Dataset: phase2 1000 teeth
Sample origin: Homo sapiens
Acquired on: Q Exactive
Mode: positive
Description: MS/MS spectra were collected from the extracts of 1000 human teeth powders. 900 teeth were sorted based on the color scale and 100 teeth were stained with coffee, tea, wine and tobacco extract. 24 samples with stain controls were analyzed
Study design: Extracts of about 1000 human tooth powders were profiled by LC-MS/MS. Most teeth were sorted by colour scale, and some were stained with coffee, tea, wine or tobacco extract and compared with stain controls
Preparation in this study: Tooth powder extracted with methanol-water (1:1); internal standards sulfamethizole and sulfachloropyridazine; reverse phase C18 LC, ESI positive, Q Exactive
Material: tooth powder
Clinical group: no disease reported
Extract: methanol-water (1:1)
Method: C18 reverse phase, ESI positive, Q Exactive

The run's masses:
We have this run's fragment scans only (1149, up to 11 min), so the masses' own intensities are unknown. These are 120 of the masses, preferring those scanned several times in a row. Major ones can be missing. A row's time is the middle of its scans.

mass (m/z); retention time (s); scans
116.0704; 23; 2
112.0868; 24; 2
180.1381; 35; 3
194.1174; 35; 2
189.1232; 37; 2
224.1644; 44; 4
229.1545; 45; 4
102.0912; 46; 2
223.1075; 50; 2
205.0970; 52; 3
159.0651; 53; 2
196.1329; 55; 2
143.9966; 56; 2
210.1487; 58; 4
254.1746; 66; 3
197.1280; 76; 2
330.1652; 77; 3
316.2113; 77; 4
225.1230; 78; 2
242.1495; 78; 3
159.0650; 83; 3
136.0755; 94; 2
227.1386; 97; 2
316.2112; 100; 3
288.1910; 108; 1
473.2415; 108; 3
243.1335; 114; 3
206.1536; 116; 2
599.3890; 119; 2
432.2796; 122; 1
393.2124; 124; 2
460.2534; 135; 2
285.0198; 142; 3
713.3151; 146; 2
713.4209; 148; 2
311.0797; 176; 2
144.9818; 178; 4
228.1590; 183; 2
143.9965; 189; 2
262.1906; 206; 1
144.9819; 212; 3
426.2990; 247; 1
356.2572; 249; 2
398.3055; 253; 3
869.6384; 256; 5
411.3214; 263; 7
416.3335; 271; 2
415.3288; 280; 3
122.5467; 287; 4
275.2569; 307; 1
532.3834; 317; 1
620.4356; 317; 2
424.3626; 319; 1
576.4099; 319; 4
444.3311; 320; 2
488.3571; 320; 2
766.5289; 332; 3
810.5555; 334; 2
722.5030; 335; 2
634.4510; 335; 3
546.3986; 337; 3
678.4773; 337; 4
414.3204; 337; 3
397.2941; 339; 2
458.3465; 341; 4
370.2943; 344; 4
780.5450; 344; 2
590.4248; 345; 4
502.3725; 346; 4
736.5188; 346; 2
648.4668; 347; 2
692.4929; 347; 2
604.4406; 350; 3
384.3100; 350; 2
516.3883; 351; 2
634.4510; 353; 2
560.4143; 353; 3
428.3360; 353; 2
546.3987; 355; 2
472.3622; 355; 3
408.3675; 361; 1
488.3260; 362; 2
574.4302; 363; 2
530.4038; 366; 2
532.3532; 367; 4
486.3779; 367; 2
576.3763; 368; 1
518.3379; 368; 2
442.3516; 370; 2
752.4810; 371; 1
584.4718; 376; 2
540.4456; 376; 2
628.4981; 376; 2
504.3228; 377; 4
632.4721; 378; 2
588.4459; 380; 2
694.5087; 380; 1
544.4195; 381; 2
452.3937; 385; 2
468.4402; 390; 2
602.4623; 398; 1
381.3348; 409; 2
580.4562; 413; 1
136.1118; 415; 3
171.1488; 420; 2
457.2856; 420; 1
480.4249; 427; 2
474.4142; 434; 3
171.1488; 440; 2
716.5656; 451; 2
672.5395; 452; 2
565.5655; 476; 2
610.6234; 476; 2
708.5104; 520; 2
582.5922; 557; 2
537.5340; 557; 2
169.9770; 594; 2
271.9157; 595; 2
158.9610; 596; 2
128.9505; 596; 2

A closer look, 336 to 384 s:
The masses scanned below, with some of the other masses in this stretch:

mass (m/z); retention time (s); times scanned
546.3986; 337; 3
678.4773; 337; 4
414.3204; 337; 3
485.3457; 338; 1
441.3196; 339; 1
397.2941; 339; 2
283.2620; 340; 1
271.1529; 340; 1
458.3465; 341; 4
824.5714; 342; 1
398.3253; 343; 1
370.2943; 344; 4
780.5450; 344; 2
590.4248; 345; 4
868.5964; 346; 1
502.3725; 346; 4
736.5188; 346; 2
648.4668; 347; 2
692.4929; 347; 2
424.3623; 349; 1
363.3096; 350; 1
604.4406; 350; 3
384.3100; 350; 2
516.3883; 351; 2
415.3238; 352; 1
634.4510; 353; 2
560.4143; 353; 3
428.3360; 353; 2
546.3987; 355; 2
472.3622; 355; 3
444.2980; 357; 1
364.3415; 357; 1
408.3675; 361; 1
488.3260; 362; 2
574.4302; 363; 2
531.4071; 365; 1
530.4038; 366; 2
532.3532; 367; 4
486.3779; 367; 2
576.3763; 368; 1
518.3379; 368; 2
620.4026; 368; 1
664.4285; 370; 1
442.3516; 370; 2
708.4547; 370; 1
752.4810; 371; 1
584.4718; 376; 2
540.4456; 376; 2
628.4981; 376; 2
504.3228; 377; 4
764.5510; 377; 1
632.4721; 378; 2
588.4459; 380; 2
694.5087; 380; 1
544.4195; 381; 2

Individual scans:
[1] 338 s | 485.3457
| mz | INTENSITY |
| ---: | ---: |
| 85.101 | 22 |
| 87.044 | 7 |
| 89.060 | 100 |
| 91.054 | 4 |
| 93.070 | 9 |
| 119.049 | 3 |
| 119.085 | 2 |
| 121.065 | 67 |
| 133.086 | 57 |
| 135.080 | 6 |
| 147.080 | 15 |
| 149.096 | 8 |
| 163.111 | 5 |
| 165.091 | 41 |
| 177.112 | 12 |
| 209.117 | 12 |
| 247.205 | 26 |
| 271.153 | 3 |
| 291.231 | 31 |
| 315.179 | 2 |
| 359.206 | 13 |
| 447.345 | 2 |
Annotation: Tentatively CCCCCCCCCc1ccc(OCCOCCOCCOCCOCCOCCO)cc1 or a related isomer (C27H48O7, [M+H]+). Likely class: Benzene and substituted derivatives.
Chance of each structure for C27H48O7 [M+H]+:
CCCCCCCCCc1ccc(OCCOCCOCCOCCOCCOCCO)cc1 0.12
CCCCCCC(C)(C)c1ccc(OCCOCCOCCOCCOCCOCCO)cc1 0.12
something else 0.76
Peaks:
85.101 C6H13+
87.044 C4H7O2+
91.054 C7H7+
93.070 C7H9+
121.065 C8H9O+
135.080 C9H11O+
147.080 C10H11O+
149.096 C10H13O+
163.111 C11H15O+
165.091 C10H13O2+
209.117 C12H17O3+
247.205 C17H27O+
291.231 C19H31O2+
359.206 C18H31O7+

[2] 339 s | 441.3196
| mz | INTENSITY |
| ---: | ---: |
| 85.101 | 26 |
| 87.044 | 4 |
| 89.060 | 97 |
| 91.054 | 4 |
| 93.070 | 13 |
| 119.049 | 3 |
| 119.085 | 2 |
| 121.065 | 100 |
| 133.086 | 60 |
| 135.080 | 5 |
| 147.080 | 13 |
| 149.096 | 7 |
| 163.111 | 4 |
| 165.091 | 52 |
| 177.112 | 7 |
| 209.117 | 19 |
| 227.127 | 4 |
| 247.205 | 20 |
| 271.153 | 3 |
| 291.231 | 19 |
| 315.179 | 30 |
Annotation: Likely formula C25H44O6 ([M+H]+, ion C25H45O6+). Likely class: Benzene and substituted derivatives.
Chance of each structure for C25H44O6 [M+H]+:
CCCCCCC(C)(C)c1ccc(OCCOCCOCCOCCOCCO)cc1 0.23
CCCCCCCCCc1ccc(OCCOCCOCCOCCOCCO)cc1 0.22
something else 0.55
Peaks:
85.101 C6H13+
87.044 C4H7O2+
91.054 C7H7+
93.070 C7H9+
121.065 C8H9O+
135.080 C9H11O+
147.080 C10H11O+
149.096 C10H13O+
165.091 C10H13O2+
209.117 C12H17O3+
227.127 C12H19O4+
247.205 C17H27O+
291.231 C19H31O2+
315.179 C16H27O6+

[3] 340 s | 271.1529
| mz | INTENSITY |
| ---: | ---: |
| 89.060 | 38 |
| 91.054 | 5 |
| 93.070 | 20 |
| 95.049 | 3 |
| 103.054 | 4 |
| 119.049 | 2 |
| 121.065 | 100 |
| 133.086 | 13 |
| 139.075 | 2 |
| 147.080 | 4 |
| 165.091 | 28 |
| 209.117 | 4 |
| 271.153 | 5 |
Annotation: [M+H]+ of C14H22O5, probably 2-[2-[2-(2-phenoxyethoxy)ethoxy]ethoxy]ethanol, OCCOCCOCCOCCOc1ccccc1. Likely class: Phenol ethers.
Chance of each structure for C14H22O5 [M+H]+:
2-[2-[2-(2-phenoxyethoxy)ethoxy]ethoxy]ethanol, OCCOCCOCCOCCOc1ccccc1 0.77
something else 0.23
Peaks:
89.060 C4H9O2+ (piece *CCOCCO)
91.054 C7H7+
93.070 C7H9+
121.065 C8H9O+ (piece *CCOc1ccccc1)
133.086 C6H13O3+ (piece *CCOCCOCCO)
147.080 C10H11O+
165.091 C10H13O2+ (piece *CCOCCOc1ccccc1)
271.153 precursor

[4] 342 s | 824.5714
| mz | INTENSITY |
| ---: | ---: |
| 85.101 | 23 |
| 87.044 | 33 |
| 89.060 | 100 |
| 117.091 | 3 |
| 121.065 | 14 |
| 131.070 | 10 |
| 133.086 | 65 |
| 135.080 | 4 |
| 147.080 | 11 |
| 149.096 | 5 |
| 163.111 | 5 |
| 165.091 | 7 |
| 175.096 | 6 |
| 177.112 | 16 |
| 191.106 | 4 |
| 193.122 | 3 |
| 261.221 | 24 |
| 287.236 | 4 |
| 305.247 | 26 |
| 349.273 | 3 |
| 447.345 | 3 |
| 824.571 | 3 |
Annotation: Likely formula C42H78O14 ([M+NH4]+, ion C42H82NO14+).
Chance of each structure for C42H78O14 [M+NH4]+:
CCCCCCCCCCc1ccc(OCCOCCOCCOCCOCCOCCOCCOCCOCCOCCOCCOCCOCCO)cc1 (in silico) 0.13
something else 0.87
Peaks:
85.101 C6H13+
87.044 C4H7O2+
89.060 C4H9O2+
121.065 C8H9O+
131.070 C6H11O3+
133.086 C6H13O3+
147.080 C10H11O+
149.096 C10H13O+
163.111 C11H15O+
165.091 C10H13O2+
175.096 C8H15O4+
177.112 C8H17O4+
261.221 C18H29O+
305.247 C20H33O2+
824.571 precursor

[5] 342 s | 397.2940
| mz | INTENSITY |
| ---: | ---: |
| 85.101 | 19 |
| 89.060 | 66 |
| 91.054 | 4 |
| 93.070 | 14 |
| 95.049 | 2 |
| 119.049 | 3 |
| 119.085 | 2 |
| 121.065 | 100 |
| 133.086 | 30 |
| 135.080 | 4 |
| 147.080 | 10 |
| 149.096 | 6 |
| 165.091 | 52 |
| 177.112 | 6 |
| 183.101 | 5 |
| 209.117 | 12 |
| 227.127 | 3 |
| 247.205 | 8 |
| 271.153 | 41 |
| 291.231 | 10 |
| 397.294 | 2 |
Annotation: Likely formula C23H40O5 ([M+H]+, ion C23H41O5+).
Chance of each structure for C23H40O5 [M+H]+:
CCCCCCC(C)(C)c1ccc(OCCOCCOCCOCCO)cc1 0.25
nonoxynol 4, CCCCCCCCCc1ccc(OCCOCCOCCOCCO)cc1 0.19
something else 0.56
Peaks:
85.101 C6H13+
91.054 C7H7+
93.070 C7H9+
121.065 C8H9O+
135.080 C9H11O+
147.080 C10H11O+
149.096 C10H13O+
165.091 C10H13O2+
183.101 C10H15O3+
209.117 C12H17O3+
247.205 C17H27O+
271.153 C14H23O5+
291.231 C19H31O2+
397.294 precursor

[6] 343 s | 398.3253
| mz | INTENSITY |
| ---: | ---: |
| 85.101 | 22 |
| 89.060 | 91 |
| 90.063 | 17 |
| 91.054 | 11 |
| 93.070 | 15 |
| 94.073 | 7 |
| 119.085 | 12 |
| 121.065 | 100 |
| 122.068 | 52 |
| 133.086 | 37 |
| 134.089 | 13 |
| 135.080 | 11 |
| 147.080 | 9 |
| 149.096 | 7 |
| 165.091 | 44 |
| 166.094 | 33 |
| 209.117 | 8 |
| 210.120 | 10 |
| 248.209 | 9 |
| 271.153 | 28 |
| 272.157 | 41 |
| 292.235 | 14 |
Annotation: Ion formula probably C23H44NO4+. This scan alone may not settle the call.
Peaks:
85.101 C6H13+
91.054 C7H7+
93.070 C7H9+
119.085 C9H11+
121.065 C8H9O+
135.080 C9H11O+
147.080 C10H11O+
149.096 C10H13O+
165.091 C10H13O2+
209.117 C12H17O3+

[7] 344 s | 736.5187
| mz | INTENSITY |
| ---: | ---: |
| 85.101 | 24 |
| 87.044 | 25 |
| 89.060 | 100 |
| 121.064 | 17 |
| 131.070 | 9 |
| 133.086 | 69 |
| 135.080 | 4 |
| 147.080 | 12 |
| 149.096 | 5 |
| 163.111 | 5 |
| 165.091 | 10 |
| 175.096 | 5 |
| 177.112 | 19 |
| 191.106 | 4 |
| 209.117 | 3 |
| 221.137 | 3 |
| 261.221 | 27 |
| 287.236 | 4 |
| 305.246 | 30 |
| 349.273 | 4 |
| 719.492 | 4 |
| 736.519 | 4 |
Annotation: Likely formula C38H70O12 ([M+NH4]+, ion C38H74NO12+). Likely class: Phenol ethers.
Chance of each structure for C38H70O12 [M+NH4]+:
CCCCCCCCCCc1ccc(OCCOCCOCCOCCOCCOCCOCCOCCOCCOCCOCCO)cc1 (in silico) 0.12
something else 0.88
Peaks:
85.101 C6H13+
87.044 C4H7O2+
89.060 C4H9O2+
121.064 C8H9O+
131.070 C6H11O3+
133.086 C6H13O3+
147.080 C10H11O+
149.096 C10H13O+
163.111 C11H15O+
165.091 C10H13O2+
175.096 C8H15O4+
177.112 C8H17O4+
261.221 C18H29O+
305.246 C20H33O2+
349.273 C22H37O3+
719.492 C38H71O12+ loss of NH3
736.519 precursor

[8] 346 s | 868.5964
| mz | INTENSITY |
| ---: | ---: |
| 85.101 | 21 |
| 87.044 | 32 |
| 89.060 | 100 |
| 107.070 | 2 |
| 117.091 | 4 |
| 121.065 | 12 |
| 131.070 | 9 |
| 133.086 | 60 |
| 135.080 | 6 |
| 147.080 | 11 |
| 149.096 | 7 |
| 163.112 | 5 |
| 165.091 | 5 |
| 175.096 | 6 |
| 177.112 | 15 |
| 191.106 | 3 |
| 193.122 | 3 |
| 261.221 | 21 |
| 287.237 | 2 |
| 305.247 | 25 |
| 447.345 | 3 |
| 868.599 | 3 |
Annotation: Ion formula probably C44H86NO15+.
Chance of each structure for C44H82O15 [M+NH4]+:
CCCCCCCCCCc1ccc(OCCOCCOCCOCCOCCOCCOCCOCCOCCOCCOCCOCCOCCOCCO)cc1 (in silico) 0.22
something else 0.78
Peaks:
85.101 C6H13+
87.044 C4H7O2+
89.060 C4H9O2+
121.065 C8H9O+
131.070 C6H11O3+
133.086 C6H13O3+
135.080 C9H11O+
147.080 C10H11O+
149.096 C10H13O+
163.112 C11H15O+
165.091 C10H13O2+
175.096 C8H15O4+
177.112 C8H17O4+
261.221 C18H29O+
305.247 C20H33O2+
868.599 precursor

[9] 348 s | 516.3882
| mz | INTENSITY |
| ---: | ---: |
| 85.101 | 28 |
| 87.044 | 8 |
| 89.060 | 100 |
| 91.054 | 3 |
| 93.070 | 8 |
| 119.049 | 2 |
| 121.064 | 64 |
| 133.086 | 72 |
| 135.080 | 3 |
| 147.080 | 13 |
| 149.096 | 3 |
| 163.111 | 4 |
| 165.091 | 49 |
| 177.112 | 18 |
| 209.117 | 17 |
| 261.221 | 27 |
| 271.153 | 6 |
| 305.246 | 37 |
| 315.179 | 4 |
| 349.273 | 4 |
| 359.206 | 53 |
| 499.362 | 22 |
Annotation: Tentatively CCCCCCCCCCc1ccc(OCCOCCOCCOCCOCCOCCO)cc1 or a related isomer (C28H50O7, [M+NH4]+). Likely class: Benzene and substituted derivatives.
Chance of each structure for C28H50O7 [M+NH4]+:
CCCCCCCCCCc1ccc(OCCOCCOCCOCCOCCOCCO)cc1 0.30
CCCCCCCC(C)(C)c1ccc(OCCOCCOCCOCCOCCOCCO)cc1 (in silico) 0.03
something else 0.67
Peaks:
85.101 C6H13+
87.044 C4H7O2+
93.070 C7H9+
121.064 C8H9O+
147.080 C10H11O+
163.111 C11H15O+
165.091 C10H13O2+
209.117 C12H17O3+
261.221 C18H29O+
271.153 C14H23O5+
315.179 C16H27O6+
359.206 C18H31O7+
499.362 C28H51O7+ loss of NH3

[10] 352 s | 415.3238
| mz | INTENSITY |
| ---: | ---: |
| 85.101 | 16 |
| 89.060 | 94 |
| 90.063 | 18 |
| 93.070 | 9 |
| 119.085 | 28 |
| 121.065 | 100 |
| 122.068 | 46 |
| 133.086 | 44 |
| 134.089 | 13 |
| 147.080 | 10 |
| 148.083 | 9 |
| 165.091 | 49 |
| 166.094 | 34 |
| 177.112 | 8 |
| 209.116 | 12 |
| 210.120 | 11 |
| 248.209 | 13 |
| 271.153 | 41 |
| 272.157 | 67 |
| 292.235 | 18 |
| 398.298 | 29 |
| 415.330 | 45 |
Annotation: Losses from the precursor: NH3 to 398.298. By mass alone: 133.086 C6H13O3+, 119.085 C9H11+, 93.070 C7H9+, 89.060 C4H9O2+, 85.101 C6H13+.

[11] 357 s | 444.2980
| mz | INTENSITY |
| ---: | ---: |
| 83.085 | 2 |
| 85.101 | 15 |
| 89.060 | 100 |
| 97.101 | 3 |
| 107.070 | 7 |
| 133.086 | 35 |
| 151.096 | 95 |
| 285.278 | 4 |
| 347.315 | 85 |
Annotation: Likely 2-[2-(2-tetradecoxyethoxy)ethoxy]ethyl hydrogen sulfate, CCCCCCCCCCCCCCOCCOCCOCCOS(=O)(=O)O or a close isomer (C20H42O7S, [M+NH4]+). Likely class: Organic sulfuric acids and derivatives.
Peaks:
85.101 C6H13+
89.060 C4H9O2+
107.070 C4H11O3+
133.086 C6H13O3+
151.096 C6H15O4+
347.315 C20H43O4+ loss of H3NO3S

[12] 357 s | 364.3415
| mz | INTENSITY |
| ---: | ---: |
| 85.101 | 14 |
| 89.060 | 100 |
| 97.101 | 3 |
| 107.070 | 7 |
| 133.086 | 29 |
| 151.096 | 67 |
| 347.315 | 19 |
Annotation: Tentatively 2-[2-(2-tetradecoxyethoxy)ethoxy]ethanol, CCCCCCCCCCCCCCOCCOCCOCCO or a related isomer (C20H42O4, [M+NH4]+).
Peaks:
85.101 C6H13+
107.070 C4H11O3+
151.096 C6H15O4+
347.315 C20H43O4+ loss of NH3

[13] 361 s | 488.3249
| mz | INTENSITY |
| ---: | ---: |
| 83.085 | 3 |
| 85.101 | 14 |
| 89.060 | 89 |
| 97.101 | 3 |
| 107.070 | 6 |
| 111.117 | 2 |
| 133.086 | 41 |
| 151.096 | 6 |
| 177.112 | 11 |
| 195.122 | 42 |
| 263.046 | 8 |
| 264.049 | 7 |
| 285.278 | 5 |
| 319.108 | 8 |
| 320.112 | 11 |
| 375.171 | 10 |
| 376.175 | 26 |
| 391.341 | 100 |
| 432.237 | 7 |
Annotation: Likely CCCCCCCCCCCCCCOCCOCCOCCOCCOS(=O)(=O)O or a close isomer (C22H46O8S, [M+NH4]+). Likely class: Organic sulfuric acids and derivatives.
Peaks:
85.101 C6H13+
89.060 C4H9O2+
107.070 C4H11O3+
133.086 C6H13O3+
151.096 C6H15O4+
177.112 C8H17O4+
195.122 C8H19O5+
285.278 C18H37O2+
391.341 C22H47O5+ loss of H3NO3S

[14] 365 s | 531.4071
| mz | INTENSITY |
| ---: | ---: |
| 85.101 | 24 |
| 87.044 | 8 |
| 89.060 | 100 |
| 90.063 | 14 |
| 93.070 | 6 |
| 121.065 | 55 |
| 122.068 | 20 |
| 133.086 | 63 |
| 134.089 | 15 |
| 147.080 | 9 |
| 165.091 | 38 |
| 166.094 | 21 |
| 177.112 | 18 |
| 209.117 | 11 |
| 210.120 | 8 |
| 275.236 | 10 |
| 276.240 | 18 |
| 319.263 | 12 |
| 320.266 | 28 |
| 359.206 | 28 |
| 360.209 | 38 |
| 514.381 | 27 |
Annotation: Likely formula C29H52O7 ([M+NH4]+, ion C29H56NO7+). The selected precursor is its M+1 isotope peak.

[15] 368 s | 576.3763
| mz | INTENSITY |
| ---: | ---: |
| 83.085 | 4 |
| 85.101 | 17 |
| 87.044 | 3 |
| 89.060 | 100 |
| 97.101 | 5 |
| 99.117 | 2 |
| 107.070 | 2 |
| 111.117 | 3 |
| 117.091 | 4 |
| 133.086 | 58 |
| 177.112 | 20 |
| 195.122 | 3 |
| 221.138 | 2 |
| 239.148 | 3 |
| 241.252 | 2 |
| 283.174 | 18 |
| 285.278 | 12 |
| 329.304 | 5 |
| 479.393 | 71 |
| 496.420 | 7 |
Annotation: Tentatively CCCCCCCCCCCCCCOCCOCCOCCOCCOCCOCCOS(=O)(=O)O or a related isomer (C26H54O10S, [M+NH4]+). Likely class: Organic sulfuric acids and derivatives.
Peaks:
85.101 C6H13+
89.060 C4H9O2+
97.101 C7H13+
133.086 C6H13O3+
177.112 C8H17O4+
283.174 C12H27O7+
285.278 C18H37O2+
329.304 C20H41O3+
479.393 C26H55O7+ loss of H3NO3S

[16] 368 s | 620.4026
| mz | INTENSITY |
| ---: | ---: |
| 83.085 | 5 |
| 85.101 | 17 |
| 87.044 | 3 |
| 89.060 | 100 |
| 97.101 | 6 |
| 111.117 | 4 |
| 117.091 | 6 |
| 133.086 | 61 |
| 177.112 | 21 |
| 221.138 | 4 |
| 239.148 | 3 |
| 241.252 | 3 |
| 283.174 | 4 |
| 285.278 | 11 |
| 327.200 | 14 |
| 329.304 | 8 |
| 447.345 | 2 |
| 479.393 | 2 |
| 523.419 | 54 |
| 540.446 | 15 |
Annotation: Likely CCCCCCCCCCCCCCOCCOCCOCCOCCOCCOCCOCCOS(=O)(=O)O or a close isomer (C28H58O11S, [M+NH4]+). Likely class: Organic sulfuric acids and derivatives.
Peaks:
83.085 C6H11+
85.101 C6H13+
89.060 C4H9O2+
97.101 C7H13+
117.091 C6H13O2+
133.086 C6H13O3+
177.112 C8H17O4+
221.138 C10H21O5+
285.278 C18H37O2+
327.200 C14H31O8+
329.304 C20H41O3+
523.419 C28H59O8+ loss of H3NO3S

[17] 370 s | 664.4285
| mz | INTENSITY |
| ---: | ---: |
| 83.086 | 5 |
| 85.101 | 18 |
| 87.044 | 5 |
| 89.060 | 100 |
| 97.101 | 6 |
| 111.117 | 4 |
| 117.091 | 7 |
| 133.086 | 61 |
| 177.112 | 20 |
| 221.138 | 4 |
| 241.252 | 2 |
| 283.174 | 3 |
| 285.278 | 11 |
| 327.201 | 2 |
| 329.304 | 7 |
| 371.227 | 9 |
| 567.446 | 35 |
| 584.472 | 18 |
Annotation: Tentatively CCCCCCCCCCCCCCOCCOCCOCCOCCOCCOCCOCCOCCOS(=O)(=O)O or a related isomer (C30H62O12S, [M+NH4]+).
Peaks:
83.086 C6H11+
85.101 C6H13+
87.044 C4H7O2+
89.060 C4H9O2+
97.101 C7H13+
117.091 C6H13O2+
133.086 C6H13O3+
177.112 C8H17O4+
285.278 C18H37O2+
329.304 C20H41O3+
371.227 C16H35O9+
567.446 C30H63O9+ loss of H3NO3S

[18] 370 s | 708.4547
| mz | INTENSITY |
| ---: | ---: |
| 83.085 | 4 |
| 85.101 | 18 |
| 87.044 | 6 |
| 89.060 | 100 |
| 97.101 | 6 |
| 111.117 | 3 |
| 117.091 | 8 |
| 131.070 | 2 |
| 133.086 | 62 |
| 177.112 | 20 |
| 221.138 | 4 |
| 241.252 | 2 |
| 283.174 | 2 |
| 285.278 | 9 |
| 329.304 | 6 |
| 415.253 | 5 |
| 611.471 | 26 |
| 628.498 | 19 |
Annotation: Likely formula C32H66O13S ([M+NH4]+, ion C32H70NO13S+). Likely class: Organic sulfuric acids and derivatives.
Chance of each structure for C32H66O13S [M+NH4]+:
CCCCCCCCCCCCCCOCCOCCOCCOCCOCCOCCOCCOCCOCCOS(=O)(=O)O 0.50
something else 0.50
Peaks:
83.085 C6H11+
85.101 C6H13+
87.044 C4H7O2+
89.060 C4H9O2+
97.101 C7H13+
117.091 C6H13O2+
133.086 C6H13O3+
177.112 C8H17O4+
285.278 C18H37O2+
329.304 C20H41O3+
415.253 C18H39O10+
611.471 C32H67O10+ loss of H3NO3S

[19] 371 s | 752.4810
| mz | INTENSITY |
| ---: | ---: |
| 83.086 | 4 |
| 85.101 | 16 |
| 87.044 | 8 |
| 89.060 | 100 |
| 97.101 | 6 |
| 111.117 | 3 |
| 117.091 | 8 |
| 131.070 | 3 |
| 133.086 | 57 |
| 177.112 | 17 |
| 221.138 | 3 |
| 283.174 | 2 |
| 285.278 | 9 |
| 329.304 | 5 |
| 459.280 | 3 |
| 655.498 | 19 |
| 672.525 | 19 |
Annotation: Tentatively CCCCCCCCCCCCCCOCCOCCOCCOCCOCCOCCOCCOCCOCCOCCOS(=O)(=O)O or a related isomer (C34H70O14S, [M+NH4]+).
Peaks:
85.101 C6H13+
87.044 C4H7O2+
89.060 C4H9O2+
97.101 C7H13+
117.091 C6H13O2+
133.086 C6H13O3+
177.112 C8H17O4+
285.278 C18H37O2+
329.304 C20H41O3+
655.498 C34H71O11+ loss of H3NO3S

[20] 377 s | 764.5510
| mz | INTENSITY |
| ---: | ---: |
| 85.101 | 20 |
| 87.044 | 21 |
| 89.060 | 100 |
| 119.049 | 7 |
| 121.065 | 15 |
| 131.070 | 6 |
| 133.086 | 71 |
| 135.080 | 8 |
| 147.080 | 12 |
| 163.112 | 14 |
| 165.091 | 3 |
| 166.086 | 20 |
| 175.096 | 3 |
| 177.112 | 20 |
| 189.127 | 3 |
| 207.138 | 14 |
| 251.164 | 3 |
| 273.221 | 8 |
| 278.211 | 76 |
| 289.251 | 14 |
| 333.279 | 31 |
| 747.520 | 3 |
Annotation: By mass alone: 163.112 C11H15O+, 133.086 C6H13O3+, 121.065 C8H9O+, 89.060 C4H9O2+, 87.044 C4H7O2+, 85.101 C6H13+.

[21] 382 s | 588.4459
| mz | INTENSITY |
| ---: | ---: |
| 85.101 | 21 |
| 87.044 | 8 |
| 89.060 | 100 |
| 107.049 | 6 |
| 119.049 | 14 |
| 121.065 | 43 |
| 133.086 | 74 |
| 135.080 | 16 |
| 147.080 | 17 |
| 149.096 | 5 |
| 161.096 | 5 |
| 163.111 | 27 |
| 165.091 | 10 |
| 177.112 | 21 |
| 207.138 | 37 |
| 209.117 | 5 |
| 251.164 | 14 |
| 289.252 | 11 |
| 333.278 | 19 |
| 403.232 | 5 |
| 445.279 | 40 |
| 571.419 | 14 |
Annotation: Tentatively CCCCCCCCCCCCc1ccc(OCCOCCOCCOCCOCCOCCOCCO)cc1 or a related isomer (C32H58O8, [M+NH4]+). Likely class: Benzene and substituted derivatives.
Chance of each structure for C32H58O8 [M+NH4]+:
CCCCCCCCCCCCc1ccc(OCCOCCOCCOCCOCCOCCOCCO)cc1 0.18
something else 0.82
Peaks:
85.101 C6H13+
87.044 C4H7O2+
107.049 C7H7O+
119.049 C8H7O+
121.065 C8H9O+
135.080 C9H11O+
147.080 C10H11O+
149.096 C10H13O+
161.096 C11H13O+
163.111 C11H15O+
165.091 C10H13O2+
207.138 C13H19O2+
209.117 C12H17O3+
251.164 C15H23O3+
289.252 C20H33O+
403.232 C20H35O8+
445.279 C23H41O8+
571.419 C32H59O8+ loss of NH3

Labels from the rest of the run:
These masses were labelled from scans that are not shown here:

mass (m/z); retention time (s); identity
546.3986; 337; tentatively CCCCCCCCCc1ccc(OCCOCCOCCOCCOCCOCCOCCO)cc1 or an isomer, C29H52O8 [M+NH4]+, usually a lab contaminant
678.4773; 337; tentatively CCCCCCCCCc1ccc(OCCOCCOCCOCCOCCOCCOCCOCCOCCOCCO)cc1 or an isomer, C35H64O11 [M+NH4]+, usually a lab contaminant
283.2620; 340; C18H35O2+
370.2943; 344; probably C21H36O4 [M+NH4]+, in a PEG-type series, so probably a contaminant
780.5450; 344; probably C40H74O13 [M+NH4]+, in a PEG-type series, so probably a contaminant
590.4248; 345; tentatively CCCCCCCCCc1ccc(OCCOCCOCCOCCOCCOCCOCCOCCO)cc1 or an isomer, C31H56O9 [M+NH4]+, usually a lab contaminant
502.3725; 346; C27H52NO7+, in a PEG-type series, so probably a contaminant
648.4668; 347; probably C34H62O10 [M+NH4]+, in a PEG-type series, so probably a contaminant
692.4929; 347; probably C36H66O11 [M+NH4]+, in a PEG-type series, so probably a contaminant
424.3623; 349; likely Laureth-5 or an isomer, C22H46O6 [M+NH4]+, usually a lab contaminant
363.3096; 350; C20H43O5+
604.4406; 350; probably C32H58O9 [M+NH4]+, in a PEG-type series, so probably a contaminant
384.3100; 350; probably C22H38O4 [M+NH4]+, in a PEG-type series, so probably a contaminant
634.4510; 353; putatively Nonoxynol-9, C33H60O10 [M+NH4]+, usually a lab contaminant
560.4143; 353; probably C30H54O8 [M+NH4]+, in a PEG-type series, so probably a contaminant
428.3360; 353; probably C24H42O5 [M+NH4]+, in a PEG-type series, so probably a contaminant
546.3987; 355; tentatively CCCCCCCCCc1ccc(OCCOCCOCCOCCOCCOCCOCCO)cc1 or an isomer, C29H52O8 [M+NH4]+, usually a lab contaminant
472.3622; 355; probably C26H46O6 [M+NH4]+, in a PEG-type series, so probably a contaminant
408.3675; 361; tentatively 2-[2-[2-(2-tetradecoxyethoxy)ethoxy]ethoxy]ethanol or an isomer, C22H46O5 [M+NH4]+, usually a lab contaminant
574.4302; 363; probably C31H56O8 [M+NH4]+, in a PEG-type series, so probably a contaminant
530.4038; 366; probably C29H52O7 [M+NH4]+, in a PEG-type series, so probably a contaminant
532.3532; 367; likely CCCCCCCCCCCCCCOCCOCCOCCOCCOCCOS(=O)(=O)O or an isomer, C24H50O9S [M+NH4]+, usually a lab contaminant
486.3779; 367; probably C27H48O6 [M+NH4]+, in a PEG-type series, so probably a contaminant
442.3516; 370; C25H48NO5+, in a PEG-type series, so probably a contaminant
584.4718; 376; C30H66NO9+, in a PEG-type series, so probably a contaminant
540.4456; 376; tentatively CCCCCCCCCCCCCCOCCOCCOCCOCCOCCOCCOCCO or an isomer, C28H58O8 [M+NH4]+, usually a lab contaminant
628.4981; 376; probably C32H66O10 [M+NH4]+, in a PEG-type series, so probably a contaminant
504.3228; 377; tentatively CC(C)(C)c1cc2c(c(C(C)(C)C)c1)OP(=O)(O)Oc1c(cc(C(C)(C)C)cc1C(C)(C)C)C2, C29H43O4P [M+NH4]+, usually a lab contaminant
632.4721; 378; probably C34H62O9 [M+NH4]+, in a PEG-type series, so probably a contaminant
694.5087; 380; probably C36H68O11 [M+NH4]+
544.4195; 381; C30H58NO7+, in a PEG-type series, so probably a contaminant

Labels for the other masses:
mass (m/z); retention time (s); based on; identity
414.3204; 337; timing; probably [M+NH4]+ of the molecule that gives 397.2941 (C23H40O5), in a PEG-type series, so probably a contaminant
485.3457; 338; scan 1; tentatively CCCCCCCCCc1ccc(OCCOCCOCCOCCOCCOCCO)cc1 or an isomer, C27H48O7 [M+H]+, usually a lab contaminant
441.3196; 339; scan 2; probably C25H44O6 [M+H]+, in a PEG-type series, so probably a contaminant
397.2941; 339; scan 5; probably C23H40O5 [M+H]+, in a PEG-type series, so probably a contaminant
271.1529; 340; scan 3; likely 2-[2-[2-(2-phenoxyethoxy)ethoxy]ethoxy]ethanol, C14H22O5 [M+H]+, usually a lab contaminant
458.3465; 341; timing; probably [M+NH4]+ of the molecule that gives 441.3196 (C25H44O6), in a PEG-type series, so probably a contaminant
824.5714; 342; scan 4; probably C42H78O14 [M+NH4]+, in a PEG-type series, so probably a contaminant
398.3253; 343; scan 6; tentatively C23H44NO4+
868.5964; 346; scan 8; tentatively C44H86NO15+, in a PEG-type series, so probably a contaminant
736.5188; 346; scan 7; probably C38H70O12 [M+NH4]+, in a PEG-type series, so probably a contaminant
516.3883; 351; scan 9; tentatively CCCCCCCCCCc1ccc(OCCOCCOCCOCCOCCOCCO)cc1 or an isomer, C28H50O7 [M+NH4]+, usually a lab contaminant
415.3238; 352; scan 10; unassigned
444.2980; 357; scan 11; likely 2-[2-(2-tetradecoxyethoxy)ethoxy]ethyl hydrogen sulfate or an isomer, C20H42O7S [M+NH4]+, usually a lab contaminant
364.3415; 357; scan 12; tentatively 2-[2-(2-tetradecoxyethoxy)ethoxy]ethanol or an isomer, C20H42O4 [M+NH4]+, usually a lab contaminant
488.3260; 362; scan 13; likely CCCCCCCCCCCCCCOCCOCCOCCOCCOS(=O)(=O)O or an isomer, C22H46O8S [M+NH4]+, usually a lab contaminant
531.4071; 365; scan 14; perhaps an isotope peak of C29H56NO7+
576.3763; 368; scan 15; tentatively CCCCCCCCCCCCCCOCCOCCOCCOCCOCCOCCOS(=O)(=O)O or an isomer, C26H54O10S [M+NH4]+, usually a lab contaminant
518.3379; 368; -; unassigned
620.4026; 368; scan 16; likely CCCCCCCCCCCCCCOCCOCCOCCOCCOCCOCCOCCOS(=O)(=O)O or an isomer, C28H58O11S [M+NH4]+, usually a lab contaminant
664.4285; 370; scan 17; tentatively CCCCCCCCCCCCCCOCCOCCOCCOCCOCCOCCOCCOCCOS(=O)(=O)O or an isomer, C30H62O12S [M+NH4]+, usually a lab contaminant
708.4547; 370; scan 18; probably C32H66O13S [M+NH4]+, in a PEG-type series, so probably a contaminant
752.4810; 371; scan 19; tentatively CCCCCCCCCCCCCCOCCOCCOCCOCCOCCOCCOCCOCCOCCOCCOS(=O)(=O)O or an isomer, C34H70O14S [M+NH4]+, usually a lab contaminant
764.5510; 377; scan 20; unassigned
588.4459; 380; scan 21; tentatively CCCCCCCCCCCCc1ccc(OCCOCCOCCOCCOCCOCCOCCO)cc1 or an isomer, C32H58O8 [M+NH4]+, usually a lab contaminant

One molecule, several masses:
- At 339 s, 2 masses probably come from one molecule, C25H44O6, in a PEG-type series, so probably a contaminant: 441.3196 [M+H]+ and 458.3465 [M+NH4]+.
- At 339 s, 2 masses probably come from one molecule, C23H40O5, in a PEG-type series, so probably a contaminant: 397.2941 [M+H]+ and 414.3204 [M+NH4]+.